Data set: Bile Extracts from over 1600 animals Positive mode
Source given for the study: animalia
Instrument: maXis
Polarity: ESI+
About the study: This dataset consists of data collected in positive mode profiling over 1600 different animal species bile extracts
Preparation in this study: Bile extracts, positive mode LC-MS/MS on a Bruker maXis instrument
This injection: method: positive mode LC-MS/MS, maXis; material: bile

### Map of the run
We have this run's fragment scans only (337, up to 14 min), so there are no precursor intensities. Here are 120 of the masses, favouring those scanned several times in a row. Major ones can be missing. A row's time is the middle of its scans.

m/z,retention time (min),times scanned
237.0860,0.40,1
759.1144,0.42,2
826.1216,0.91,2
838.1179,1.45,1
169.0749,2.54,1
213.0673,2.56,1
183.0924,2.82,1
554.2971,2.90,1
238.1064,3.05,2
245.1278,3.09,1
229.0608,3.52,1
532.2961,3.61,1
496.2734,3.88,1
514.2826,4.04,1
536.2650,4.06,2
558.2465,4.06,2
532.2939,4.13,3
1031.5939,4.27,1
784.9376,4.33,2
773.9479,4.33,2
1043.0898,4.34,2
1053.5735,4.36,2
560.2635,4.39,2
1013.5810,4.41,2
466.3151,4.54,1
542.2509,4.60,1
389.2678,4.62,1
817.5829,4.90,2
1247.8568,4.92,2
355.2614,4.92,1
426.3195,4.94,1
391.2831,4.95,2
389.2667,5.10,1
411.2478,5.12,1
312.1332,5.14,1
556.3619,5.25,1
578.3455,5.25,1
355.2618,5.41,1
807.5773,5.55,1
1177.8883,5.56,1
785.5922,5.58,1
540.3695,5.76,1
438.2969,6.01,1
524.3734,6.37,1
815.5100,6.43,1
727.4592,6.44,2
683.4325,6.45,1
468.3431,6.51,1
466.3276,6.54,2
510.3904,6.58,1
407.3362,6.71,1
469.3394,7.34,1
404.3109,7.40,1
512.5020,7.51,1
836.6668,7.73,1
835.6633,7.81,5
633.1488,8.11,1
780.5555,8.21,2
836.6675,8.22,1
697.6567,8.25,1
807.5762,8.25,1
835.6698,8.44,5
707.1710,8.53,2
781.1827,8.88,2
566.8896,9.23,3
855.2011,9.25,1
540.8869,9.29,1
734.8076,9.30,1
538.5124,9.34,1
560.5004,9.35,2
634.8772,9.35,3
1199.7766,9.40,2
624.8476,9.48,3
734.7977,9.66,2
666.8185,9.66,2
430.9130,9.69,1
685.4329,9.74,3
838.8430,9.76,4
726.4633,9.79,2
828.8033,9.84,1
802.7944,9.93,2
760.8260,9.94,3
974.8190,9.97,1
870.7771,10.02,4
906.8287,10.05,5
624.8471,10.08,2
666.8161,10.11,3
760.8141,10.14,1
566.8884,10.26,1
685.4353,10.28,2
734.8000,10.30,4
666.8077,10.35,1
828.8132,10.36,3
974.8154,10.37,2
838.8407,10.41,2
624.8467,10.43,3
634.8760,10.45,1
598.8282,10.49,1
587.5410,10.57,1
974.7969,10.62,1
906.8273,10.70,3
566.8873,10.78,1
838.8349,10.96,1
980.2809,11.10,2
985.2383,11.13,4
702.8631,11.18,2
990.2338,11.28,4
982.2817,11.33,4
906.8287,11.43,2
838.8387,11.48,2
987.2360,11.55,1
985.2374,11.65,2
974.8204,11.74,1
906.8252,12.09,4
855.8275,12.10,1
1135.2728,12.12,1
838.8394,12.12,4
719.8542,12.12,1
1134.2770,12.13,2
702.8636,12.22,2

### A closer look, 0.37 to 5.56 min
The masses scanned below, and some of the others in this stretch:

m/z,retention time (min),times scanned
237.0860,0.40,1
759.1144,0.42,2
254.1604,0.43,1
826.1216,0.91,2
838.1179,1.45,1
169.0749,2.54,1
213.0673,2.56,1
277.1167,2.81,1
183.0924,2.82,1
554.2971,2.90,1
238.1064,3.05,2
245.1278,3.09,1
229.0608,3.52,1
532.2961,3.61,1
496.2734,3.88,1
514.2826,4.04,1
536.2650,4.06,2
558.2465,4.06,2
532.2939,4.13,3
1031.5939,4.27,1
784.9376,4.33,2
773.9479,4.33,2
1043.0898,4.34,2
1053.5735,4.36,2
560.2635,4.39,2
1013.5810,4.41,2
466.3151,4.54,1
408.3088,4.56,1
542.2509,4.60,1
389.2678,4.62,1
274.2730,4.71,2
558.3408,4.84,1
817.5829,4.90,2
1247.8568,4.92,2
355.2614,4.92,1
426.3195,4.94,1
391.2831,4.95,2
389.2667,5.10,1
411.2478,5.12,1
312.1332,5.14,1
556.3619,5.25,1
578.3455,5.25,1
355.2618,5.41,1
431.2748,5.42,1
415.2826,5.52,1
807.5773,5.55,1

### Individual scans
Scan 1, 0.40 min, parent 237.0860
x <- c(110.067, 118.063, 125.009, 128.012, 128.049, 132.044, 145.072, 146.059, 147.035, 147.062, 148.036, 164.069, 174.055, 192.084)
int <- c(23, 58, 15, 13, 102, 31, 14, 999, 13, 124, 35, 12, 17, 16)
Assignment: C11H13N2O4+; most likely C11H12N2O4 as [M+H]+. No structure assigned. Confidence 0.74.
Peak formulas, by exact mass:
- 118.063: C8H8N+
- 128.049: C9H6N+
- 146.059: C9H8NO+ loss of C2H5NO3
Possible structures for C11H12N2O4 [M+H]+ (probability):
- 22% 3-(3-hydroxy-2-oxo-2,3-dihydro-1H-indol-3-yl)-alanine, NC(CC1(O)C(=O)Nc2ccccc21)C(=O)O
- 11% Formylkynurenine, NC(CC(=O)c1ccccc1NC=O)C(=O)O
- 67% not listed

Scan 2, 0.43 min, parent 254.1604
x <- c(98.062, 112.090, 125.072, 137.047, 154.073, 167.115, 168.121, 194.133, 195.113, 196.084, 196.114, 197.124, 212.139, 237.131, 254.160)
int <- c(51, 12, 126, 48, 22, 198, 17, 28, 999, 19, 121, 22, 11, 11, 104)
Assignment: Tentatively Verpacamide A, NC(N)=NCCCC1NC(=O)C2CCCN2C1=O or a related isomer (C11H19N5O2, [M+H]+). Confidence 0.68. Likely class: Carboxylic acids and derivatives.
Peak formulas, by exact mass:
- 98.062: C5H8NO+
- 125.072: C6H9N2O+
- 195.113: C10H15N2O2+ loss of CH5N3
- 254.160: C11H20N5O2+ precursor

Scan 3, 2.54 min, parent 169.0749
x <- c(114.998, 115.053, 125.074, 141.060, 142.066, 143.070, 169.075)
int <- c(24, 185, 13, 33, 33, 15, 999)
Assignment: [M+H]+ of C11H8N2; best candidate, uncertain: Norharman, c1ccc2c(c1)[nH]c1cnccc12. Confidence 0.56. Likely class: Indoles and derivatives.
Peak formulas, by exact mass:
- 115.053: C9H7+ loss of C2H2N2
- 142.066: C10H8N+ loss of HCN
- 169.075: C11H9N2+ precursor
Possible structures for C11H8N2 [M+H]+ (probability):
- 56% Norharman, c1ccc2c(c1)[nH]c1cnccc12
- 5% 5-Carboline, c1ccc2c(c1)[nH]c1ccncc12
- 39% not listed

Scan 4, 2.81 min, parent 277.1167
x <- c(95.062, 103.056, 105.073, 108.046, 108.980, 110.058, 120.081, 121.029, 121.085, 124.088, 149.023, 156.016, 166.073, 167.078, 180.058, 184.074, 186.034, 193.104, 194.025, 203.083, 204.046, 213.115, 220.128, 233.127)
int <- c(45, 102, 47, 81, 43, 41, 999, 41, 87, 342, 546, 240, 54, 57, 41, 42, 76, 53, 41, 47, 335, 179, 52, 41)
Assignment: C14H17N2O4+; most likely C14H16N2O4 as [M+H]+. No structure assigned. Confidence 0.77. Likely class: Carboxylic acids and derivatives. A better scan would help confirm this.
Peak formulas, by exact mass:
- 108.046: C6H6NO+
- 120.081: C8H10N+
- 121.029: C7H5O2+
- 149.023: C8H5O3+
- 203.083: C11H11N2O2+ loss of C3H6O2
- 233.127: C13H17N2O2+ loss of CO2

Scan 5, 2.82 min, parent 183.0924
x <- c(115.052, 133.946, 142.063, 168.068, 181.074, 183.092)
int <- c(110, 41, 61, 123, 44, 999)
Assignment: Tentative composition C12H11N2+. A better scan would help confirm this. Confidence 0.83.
Peak formulas, by exact mass:
- 115.052: C9H7+ loss of C3H4N2
- 142.063: C10H8N+ loss of C2H3N
- 183.092: C12H11N2+ precursor

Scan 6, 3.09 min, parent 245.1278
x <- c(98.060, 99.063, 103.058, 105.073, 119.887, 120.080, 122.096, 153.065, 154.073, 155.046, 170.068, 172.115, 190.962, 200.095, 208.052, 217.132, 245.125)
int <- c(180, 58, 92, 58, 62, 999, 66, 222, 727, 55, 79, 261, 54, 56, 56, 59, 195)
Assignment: Composition C14H17N2O2+; not identified further. Confidence 1.00. Likely class: Carboxylic acids and derivatives.
Peak formulas, by exact mass:
- 98.060: C5H8NO+
- 120.080: C8H10N+
- 122.096: C8H12N+
- 153.065: C7H9N2O2+ loss of C7H8
- 217.132: C13H17N2O+ loss of CO
- 245.125: C14H17N2O2+ precursor

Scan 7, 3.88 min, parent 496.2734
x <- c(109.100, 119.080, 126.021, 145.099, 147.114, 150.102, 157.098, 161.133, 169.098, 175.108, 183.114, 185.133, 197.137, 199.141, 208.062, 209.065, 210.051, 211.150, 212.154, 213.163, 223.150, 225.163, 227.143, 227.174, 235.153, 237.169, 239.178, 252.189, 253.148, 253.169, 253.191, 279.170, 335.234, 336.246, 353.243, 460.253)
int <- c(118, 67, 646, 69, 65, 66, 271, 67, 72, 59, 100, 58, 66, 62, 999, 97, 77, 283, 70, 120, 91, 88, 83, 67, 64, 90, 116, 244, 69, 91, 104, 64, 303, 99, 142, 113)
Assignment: Level 3: related to the [M+H-H2O]+ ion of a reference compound, CC(CCC(=O)NCCS(=O)(=O)O)C1C(O)CC2C3C(O)CC4CC(O)CCC4(C)C3CCC21C, with -H2 (-2.0157 Da). 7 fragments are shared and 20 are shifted. Ion formula C26H42NO6S+. The formula is firmer than the structure.
Peak formulas, by exact mass:
- 126.021: C2H8NO3S+
- 145.099: C11H13+
- 161.133: C12H17+
- 185.133: C14H17+
- 197.137: C12H21S+
- 213.163: C16H21+
- 223.150: C14H23S+
- 225.163: C17H21+
- 239.178: C18H23+
- 335.234: C24H31O+
- 460.253: C26H38NO4S+ loss of 2 H2O

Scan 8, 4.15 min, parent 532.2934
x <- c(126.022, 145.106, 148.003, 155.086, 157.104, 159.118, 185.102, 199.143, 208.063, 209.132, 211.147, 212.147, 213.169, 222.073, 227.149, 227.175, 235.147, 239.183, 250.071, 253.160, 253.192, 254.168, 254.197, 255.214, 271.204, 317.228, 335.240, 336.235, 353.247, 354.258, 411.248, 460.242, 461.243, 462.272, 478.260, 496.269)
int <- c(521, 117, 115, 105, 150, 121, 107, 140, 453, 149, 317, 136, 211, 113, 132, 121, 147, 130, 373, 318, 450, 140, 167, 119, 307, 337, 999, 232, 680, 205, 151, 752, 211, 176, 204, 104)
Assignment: C26H46NO8S+; most likely C26H45NO8S as [M+H]+. No structure assigned. Confidence 0.89. Likely class: Steroids and steroid derivatives.
Peak formulas, by exact mass:
- 126.022: C2H8NO3S+
- 145.106: C8H17S+
- 155.086: C12H11+
- 157.104: C9H17S+
- 208.063: C7H14NO4S+
- 209.132: C16H17+
- 211.147: C16H19+
- 212.147: C12H22NS+
- 213.169: C13H25S+
- 235.147: C18H19+
- 239.183: C15H27S+
- 253.192: C19H25+
- 255.214: C16H31S+
- 271.204: C19H27O+
- 478.260: C26H40NO5S+ loss of 3 H2O
- 496.269: C26H42NO6S+ loss of 2 H2O

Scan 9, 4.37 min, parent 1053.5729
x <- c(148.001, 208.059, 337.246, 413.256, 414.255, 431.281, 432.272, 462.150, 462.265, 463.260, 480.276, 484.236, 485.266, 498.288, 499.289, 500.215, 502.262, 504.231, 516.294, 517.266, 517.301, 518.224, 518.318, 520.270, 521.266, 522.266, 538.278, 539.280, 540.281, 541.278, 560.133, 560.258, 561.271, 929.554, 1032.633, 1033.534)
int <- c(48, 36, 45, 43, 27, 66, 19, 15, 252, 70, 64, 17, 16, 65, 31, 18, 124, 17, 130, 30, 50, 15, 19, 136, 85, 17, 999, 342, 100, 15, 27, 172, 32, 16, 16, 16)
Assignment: Composition C52H90N2NaO14S2+; not identified further. Some main peaks are unassigned, so the spectrum may be mixed.

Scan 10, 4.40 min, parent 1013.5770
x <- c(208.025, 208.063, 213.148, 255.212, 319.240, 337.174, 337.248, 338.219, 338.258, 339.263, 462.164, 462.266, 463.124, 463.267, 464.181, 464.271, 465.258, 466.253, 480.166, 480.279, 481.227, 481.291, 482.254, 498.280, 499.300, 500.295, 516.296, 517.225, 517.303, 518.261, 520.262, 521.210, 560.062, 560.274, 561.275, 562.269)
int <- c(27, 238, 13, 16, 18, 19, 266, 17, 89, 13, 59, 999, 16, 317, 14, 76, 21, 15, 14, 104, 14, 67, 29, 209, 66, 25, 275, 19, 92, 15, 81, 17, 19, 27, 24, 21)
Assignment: Tentative composition C52H89N2O13S2+. This ion alone may not settle the call. Confidence 0.75.
Peak formulas, by exact mass:
- 208.063: C7H14NO4S+

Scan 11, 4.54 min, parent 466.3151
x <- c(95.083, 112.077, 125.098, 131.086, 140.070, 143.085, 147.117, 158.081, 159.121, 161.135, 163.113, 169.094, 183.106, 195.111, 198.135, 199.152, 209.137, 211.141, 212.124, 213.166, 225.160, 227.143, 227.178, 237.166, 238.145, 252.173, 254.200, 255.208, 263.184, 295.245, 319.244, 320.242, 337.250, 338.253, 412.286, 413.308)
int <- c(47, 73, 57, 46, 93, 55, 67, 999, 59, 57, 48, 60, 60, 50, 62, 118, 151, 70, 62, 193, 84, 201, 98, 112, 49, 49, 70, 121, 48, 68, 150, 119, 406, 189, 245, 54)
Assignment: glycocholic acid, CC(CCC(=O)NCC(=O)O)C1CCC2C3C(O)CC4CC(O)CCC4(C)C3CC(O)C12C or a close isomer (C26H43NO6, [M+H]+). Confidence 0.91. Likely class: Steroids and steroid derivatives. A better scan would help confirm this.
Peak formulas, by exact mass:
- 95.083: C7H11+
- 112.077: C6H10NO+
- 131.086: C10H11+
- 140.070: C7H10NO2+
- 143.085: C11H11+
- 147.117: C11H15+
- 158.081: C7H12NO3+
- 163.113: C11H15O+
- 209.137: C9H21O5+
- 213.166: C16H21+
- 227.143: C16H19O+
- 227.178: C17H23+
- 237.166: C18H21+
- 238.145: C13H20NO3+
- 252.173: C18H22N+
- 255.208: C19H27+
- 263.184: C13H27O5+
- 320.242: C16H34NO5+
- 337.250: C24H33O+
- 412.286: C26H38NO3+ loss of 3 H2O
Possible structures for C26H43NO6 [M+H]+ (probability):
- 43% glycocholic acid, CC(CCC(=O)NCC(=O)O)C1CCC2C3C(O)CC4CC(O)CCC4(C)C3CC(O)C12C
- 8% CC(CCC(=O)NCC(=O)O)C1CCC2C3(O)CCC4CC(O)CCC4(C)C3CC(O)C12C
- 49% not listed

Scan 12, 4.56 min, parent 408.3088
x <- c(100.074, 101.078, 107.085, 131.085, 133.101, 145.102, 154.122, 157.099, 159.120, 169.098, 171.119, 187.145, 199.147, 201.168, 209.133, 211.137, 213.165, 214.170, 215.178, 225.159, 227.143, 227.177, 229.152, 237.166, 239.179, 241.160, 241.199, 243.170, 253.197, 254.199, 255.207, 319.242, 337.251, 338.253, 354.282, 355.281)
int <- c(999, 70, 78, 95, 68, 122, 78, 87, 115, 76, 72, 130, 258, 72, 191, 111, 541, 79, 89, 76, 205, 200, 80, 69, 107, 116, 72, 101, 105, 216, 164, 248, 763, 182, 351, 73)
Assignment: C24H42NO4+; most likely C24H41NO4 as [M+H]+. No structure assigned. Confidence 0.87. Likely class: Steroids and steroid derivatives.
Peak formulas, by exact mass:
- 100.074: C5H10NO+
- 107.085: C8H11+
- 131.085: C10H11+
- 133.101: C10H13+
- 145.102: C11H13+
- 154.122: C9H16NO+
- 199.147: C15H19+
- 209.133: C16H17+
- 213.165: C16H21+
- 215.178: C16H23+
- 319.242: C24H31+
- 337.251: C24H33O+
- 354.282: C24H36NO+ loss of 3 H2O
- 355.281: C21H39O4+ loss of C3H3N
Possible structures for C24H41NO4 [M+H]+ (probability):
- 45% CC(CCC(N)=O)C1CCC2C3C(O)CC4CC(O)CCC4(C)C3CC(O)C12C
- 5% CC(CCC(=O)O)C1CCC2C3C(O)CC4CC(N)CCC4(C)C3CC(O)C12C
- 50% not listed

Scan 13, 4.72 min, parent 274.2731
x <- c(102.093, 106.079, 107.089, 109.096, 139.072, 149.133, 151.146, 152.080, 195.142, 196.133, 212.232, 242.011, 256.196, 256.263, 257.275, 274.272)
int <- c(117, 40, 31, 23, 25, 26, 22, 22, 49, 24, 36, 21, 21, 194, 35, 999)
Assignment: C16H36NO2+; most likely C16H35NO2 as [M+H]+. No structure assigned.

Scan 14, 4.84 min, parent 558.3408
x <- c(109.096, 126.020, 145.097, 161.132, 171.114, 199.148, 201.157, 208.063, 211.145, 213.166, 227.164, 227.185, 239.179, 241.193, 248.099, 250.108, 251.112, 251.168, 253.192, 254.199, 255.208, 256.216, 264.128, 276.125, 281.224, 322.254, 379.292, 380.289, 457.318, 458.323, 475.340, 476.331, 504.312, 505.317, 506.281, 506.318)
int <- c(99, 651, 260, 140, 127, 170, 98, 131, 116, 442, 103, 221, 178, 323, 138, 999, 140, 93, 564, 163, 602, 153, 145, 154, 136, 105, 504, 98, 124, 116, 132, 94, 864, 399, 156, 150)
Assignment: Tentatively CC(CCCC(C)C1CCC2C3C(O)CC4CC(O)CCC4(C)C3CC(O)C12C)C(=O)NCCS(=O)(=O)O or a related isomer (C29H51NO7S, [M+H]+). Confidence 0.51. Likely class: Steroids and steroid derivatives.
Peak formulas, by exact mass:
- 161.132: C12H17+
- 199.148: C15H19+
- 208.063: C7H14NO4S+
- 213.166: C13H25S+
- 227.164: C13H23O3+
- 239.179: C18H23+
- 241.193: C18H25+
- 251.168: C12H27O3S+
- 253.192: C19H25+
- 255.208: C19H27+
- 264.128: C11H22NO4S+
- 281.224: C21H29+
- 322.254: C20H36NS+
- 457.318: C25H45O7+
- 458.323: C28H44NO4+
- 504.312: C29H46NO4S+ loss of 3 H2O
Possible structures for C29H51NO7S [M+H]+ (probability):
- 27% CC(CCCC(C)C1CCC2C3C(O)CC4CC(O)CCC4(C)C3CC(O)C12C)C(=O)NCCS(=O)(=O)O
- 6% CC(CCCC(C)C1C(O)CC2C3C(O)CC4CC(O)CCC4(C)C3CCC21C)C(=O)NCCS(=O)(=O)O (in silico)
- 5% CC(CCCC(C)C1CCC2C3C(O)CC4CC(O)CC(O)C4(C)C3CCC12C)C(=O)NCCS(=O)(=O)O
- 62% not listed

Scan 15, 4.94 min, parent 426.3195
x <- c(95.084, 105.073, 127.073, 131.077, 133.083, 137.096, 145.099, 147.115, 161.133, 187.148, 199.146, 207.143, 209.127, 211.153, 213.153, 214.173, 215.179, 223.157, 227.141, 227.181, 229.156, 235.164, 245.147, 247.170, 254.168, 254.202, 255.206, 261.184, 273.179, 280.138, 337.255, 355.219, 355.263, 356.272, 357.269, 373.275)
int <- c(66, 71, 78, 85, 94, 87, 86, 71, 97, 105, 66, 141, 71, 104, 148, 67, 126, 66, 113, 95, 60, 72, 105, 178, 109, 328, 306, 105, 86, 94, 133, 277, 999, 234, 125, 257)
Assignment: Likely cholic acid, CC(CCC(=O)O)C1CCC2C3C(O)CC4CC(O)CCC4(C)C3CC(O)C12C or a close isomer (C24H40O5, [M+NH4]+). Confidence 0.87. Likely class: Steroids and steroid derivatives.
Peak formulas, by exact mass:
- 95.084: C7H11+
- 137.096: C9H13O+
- 145.099: C11H13+
- 147.115: C11H15+
- 161.133: C12H17+
- 187.148: C14H19+
- 199.146: C15H19+
- 215.179: C16H23+
- 227.141: C16H19O+
- 227.181: C17H23+
- 229.156: C16H21O+
- 337.255: C24H33O+
- 355.263: C24H35O2+
- 373.275: C24H37O3+ loss of 2 H2O + NH3
Possible structures for C24H40O5 [M+NH4]+ (probability):
- 9% cholic acid, CC(CCC(=O)O)C1CCC2C3C(O)CC4CC(O)CCC4(C)C3CC(O)C12C
- 6% 1,3,12-Trihydroxycholan-24-oic acid, CC(CCC(=O)O)C1CCC2C3CCC4CC(O)CC(O)C4(C)C3CC(O)C12C
- 5% 1beta,3alpha,7alpha-Trihydroxy-5beta-cholan-24-oic Acid, CC(CCC(=O)O)C1CCC2C3C(O)CC4CC(O)CC(O)C4(C)C3CCC12C
- 80% not listed

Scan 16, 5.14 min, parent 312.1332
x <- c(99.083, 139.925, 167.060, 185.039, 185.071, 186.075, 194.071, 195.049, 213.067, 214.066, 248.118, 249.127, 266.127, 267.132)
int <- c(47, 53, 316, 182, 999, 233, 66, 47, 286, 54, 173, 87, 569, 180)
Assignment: [M+H]+ of C17H17N3O3; best candidate, uncertain: CC(C)C(NC(=O)c1cc2c(cn1)[nH]c1ccccc12)C(=O)O. Confidence 0.56.
Peak formulas, by exact mass:
- 167.060: C11H7N2+
- 185.071: C11H9N2O+
- 194.071: C12H8N3+
- 213.067: C12H9N2O2+ loss of C5H9NO
- 248.118: C16H14N3+ loss of CH2O2 + H2O
- 266.127: C16H16N3O+ loss of CH2O2
Possible structures for C17H17N3O3 [M+H]+ (probability):
- 56% CC(C)C(NC(=O)c1cc2c(cn1)[nH]c1ccccc12)C(=O)O
- 5% CC(C)C(NC(=O)c1nccc2c1[nH]c1ccccc12)C(=O)O (in silico)
- 39% not listed

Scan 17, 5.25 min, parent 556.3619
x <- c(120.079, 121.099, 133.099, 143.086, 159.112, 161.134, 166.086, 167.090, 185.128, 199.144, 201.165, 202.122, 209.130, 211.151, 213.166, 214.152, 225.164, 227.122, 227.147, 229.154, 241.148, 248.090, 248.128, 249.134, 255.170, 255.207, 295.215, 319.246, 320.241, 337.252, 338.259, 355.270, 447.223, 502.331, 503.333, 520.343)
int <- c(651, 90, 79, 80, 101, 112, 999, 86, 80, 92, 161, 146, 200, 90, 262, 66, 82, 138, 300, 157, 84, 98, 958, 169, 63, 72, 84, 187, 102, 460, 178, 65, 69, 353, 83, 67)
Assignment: C33H49NO6, [M+H]+: Phe-CA or an isomer (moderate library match). CC(CCC(=O)NC(Cc1ccccc1)C(=O)O)C1CCC2C3C(O)CC4CC(O)CCC4(C)C3CC(O)C12C.
Peak formulas, by exact mass:
- 120.079: C8H10N+
- 133.099: C10H13+
- 161.134: C12H17+
- 166.086: C9H12NO2+
- 201.165: C15H21+
- 209.130: C16H17+
- 213.166: C16H21+
- 225.164: C17H21+
- 248.128: C14H18NO3+
- 319.246: C17H35O5+
- 337.252: C24H33O+
- 502.331: C33H44NO3+ loss of 3 H2O
- 520.343: C33H46NO4+ loss of 2 H2O

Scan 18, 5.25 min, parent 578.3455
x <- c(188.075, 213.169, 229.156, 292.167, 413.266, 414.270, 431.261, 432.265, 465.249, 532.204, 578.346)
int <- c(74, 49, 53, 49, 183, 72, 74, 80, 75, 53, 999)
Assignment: Appears at about the same time as scan 17, and together they fit one molecule, C33H49NO6, as [M+H]+ there and [M+Na]+ here. The ion is then C33H49NNaO6+.

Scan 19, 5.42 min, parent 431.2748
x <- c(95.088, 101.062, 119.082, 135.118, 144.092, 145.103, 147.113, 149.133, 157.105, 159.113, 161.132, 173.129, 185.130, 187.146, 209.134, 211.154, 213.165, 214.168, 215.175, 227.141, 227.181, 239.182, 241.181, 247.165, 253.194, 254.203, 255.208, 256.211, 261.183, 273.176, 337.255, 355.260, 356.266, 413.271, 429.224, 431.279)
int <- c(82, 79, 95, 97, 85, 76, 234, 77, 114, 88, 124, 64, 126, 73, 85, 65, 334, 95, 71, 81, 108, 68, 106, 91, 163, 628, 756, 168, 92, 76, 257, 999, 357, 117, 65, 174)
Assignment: Tentative composition C24H40NaO5+. Confidence 0.52.
Peak formulas, by exact mass:
- 135.118: C10H15+
- 149.133: C11H17+
- 161.132: C12H17+
- 209.134: C16H17+
- 213.165: C16H21+
- 227.181: C17H23+
- 241.181: C14H25O3+
- 247.165: C14H24NaO2+
- 337.255: C24H33O+
- 431.279: C24H40NaO5+ precursor

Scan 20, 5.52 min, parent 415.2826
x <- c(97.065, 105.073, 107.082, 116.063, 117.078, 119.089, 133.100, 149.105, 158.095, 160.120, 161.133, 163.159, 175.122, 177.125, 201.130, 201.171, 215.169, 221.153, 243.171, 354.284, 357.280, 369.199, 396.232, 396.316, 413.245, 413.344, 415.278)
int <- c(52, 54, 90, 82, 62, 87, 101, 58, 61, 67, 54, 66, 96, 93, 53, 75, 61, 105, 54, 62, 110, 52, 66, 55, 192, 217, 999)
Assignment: Composition C24H40NaO4+; not identified further. A better scan would help confirm this.

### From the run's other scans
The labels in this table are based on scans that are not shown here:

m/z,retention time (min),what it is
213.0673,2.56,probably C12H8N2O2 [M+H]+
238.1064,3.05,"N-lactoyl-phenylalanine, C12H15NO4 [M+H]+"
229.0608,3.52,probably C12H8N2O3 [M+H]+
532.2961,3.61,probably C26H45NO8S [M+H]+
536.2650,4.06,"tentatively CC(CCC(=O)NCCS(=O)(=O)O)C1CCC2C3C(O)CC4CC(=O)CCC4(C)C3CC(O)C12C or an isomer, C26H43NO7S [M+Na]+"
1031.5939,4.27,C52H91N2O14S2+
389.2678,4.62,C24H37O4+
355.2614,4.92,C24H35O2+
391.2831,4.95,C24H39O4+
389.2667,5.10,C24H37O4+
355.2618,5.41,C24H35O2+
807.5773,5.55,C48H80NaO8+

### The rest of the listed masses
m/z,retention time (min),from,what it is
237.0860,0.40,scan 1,probably C11H12N2O4 [M+H]+
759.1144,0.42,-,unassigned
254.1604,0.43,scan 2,"tentatively Verpacamide A or an isomer, C11H19N5O2 [M+H]+"
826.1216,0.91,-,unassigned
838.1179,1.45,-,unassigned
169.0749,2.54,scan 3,"tentatively Norharman, C11H8N2 [M+H]+"
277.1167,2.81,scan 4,probably C14H16N2O4 [M+H]+
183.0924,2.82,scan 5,tentatively C12H11N2+
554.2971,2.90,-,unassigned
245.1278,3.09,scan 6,C14H17N2O2+
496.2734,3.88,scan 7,C26H42NO6S+
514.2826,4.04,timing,probably [M+H]+ of the molecule that gives 536.2650 (C26H43NO7S)
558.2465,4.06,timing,probably [M+2Na-H]+ of the molecule that gives 536.2650 (C26H43NO7S)
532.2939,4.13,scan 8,probably C26H45NO8S [M+H]+
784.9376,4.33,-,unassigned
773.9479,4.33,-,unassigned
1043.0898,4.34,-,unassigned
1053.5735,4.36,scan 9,probably C52H90N2NaO14S2+ (the spectrum may be mixed)
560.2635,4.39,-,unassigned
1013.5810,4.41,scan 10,tentatively C52H89N2O13S2+
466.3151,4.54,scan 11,"likely glycocholic acid or an isomer, C26H43NO6 [M+H]+"
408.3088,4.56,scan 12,probably C24H41NO4 [M+H]+
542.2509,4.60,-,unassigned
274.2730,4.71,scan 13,probably C16H35NO2 [M+H]+
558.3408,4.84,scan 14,"tentatively CC(CCCC(C)C1CCC2C3C(O)CC4CC(O)CCC4(C)C3CC(O)C12C)C(=O)NCCS(=O)(=O)O or an isomer, C29H51NO7S [M+H]+"
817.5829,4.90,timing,probably [2M+H]+ of the molecule that gives 426.3195 (likely cholic acid or an isomer)
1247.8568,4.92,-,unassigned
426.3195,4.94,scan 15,"likely cholic acid or an isomer, C24H40O5 [M+NH4]+"
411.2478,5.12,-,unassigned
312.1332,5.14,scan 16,"tentatively CC(C)C(NC(=O)c1cc2c(cn1)[nH]c1ccccc12)C(=O)O, C17H17N3O3 [M+H]+"
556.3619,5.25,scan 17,"tentatively Phe-CA or an isomer, C33H49NO6 [M+H]+"
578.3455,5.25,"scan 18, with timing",probably [M+Na]+ of the molecule that gives 556.3619 (tentatively Phe-CA or an isomer)
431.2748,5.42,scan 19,tentatively C24H40NaO5+
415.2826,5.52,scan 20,probably C24H40NaO4+

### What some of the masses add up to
- At 4.06 min, 3 masses probably come from one molecule, tentatively CC(CCC(=O)NCCS(=O)(=O)O)C1CCC2C3C(O)CC4CC(=O)CCC4(C)C3CC(O)C12C or an isomer (C26H43NO7S): 536.2650 [M+Na]+, 514.2826 [M+H]+ and 558.2465 [M+2Na-H]+.
- At 4.94 min, 2 masses probably come from one molecule, likely cholic acid or an isomer (C24H40O5): 426.3195 [M+NH4]+ and 817.5829 [2M+H]+.
- At 5.25 min, 2 masses probably come from one molecule, tentatively Phe-CA or an isomer (C33H49NO6): 556.3619 [M+H]+ and 578.3455 [M+Na]+.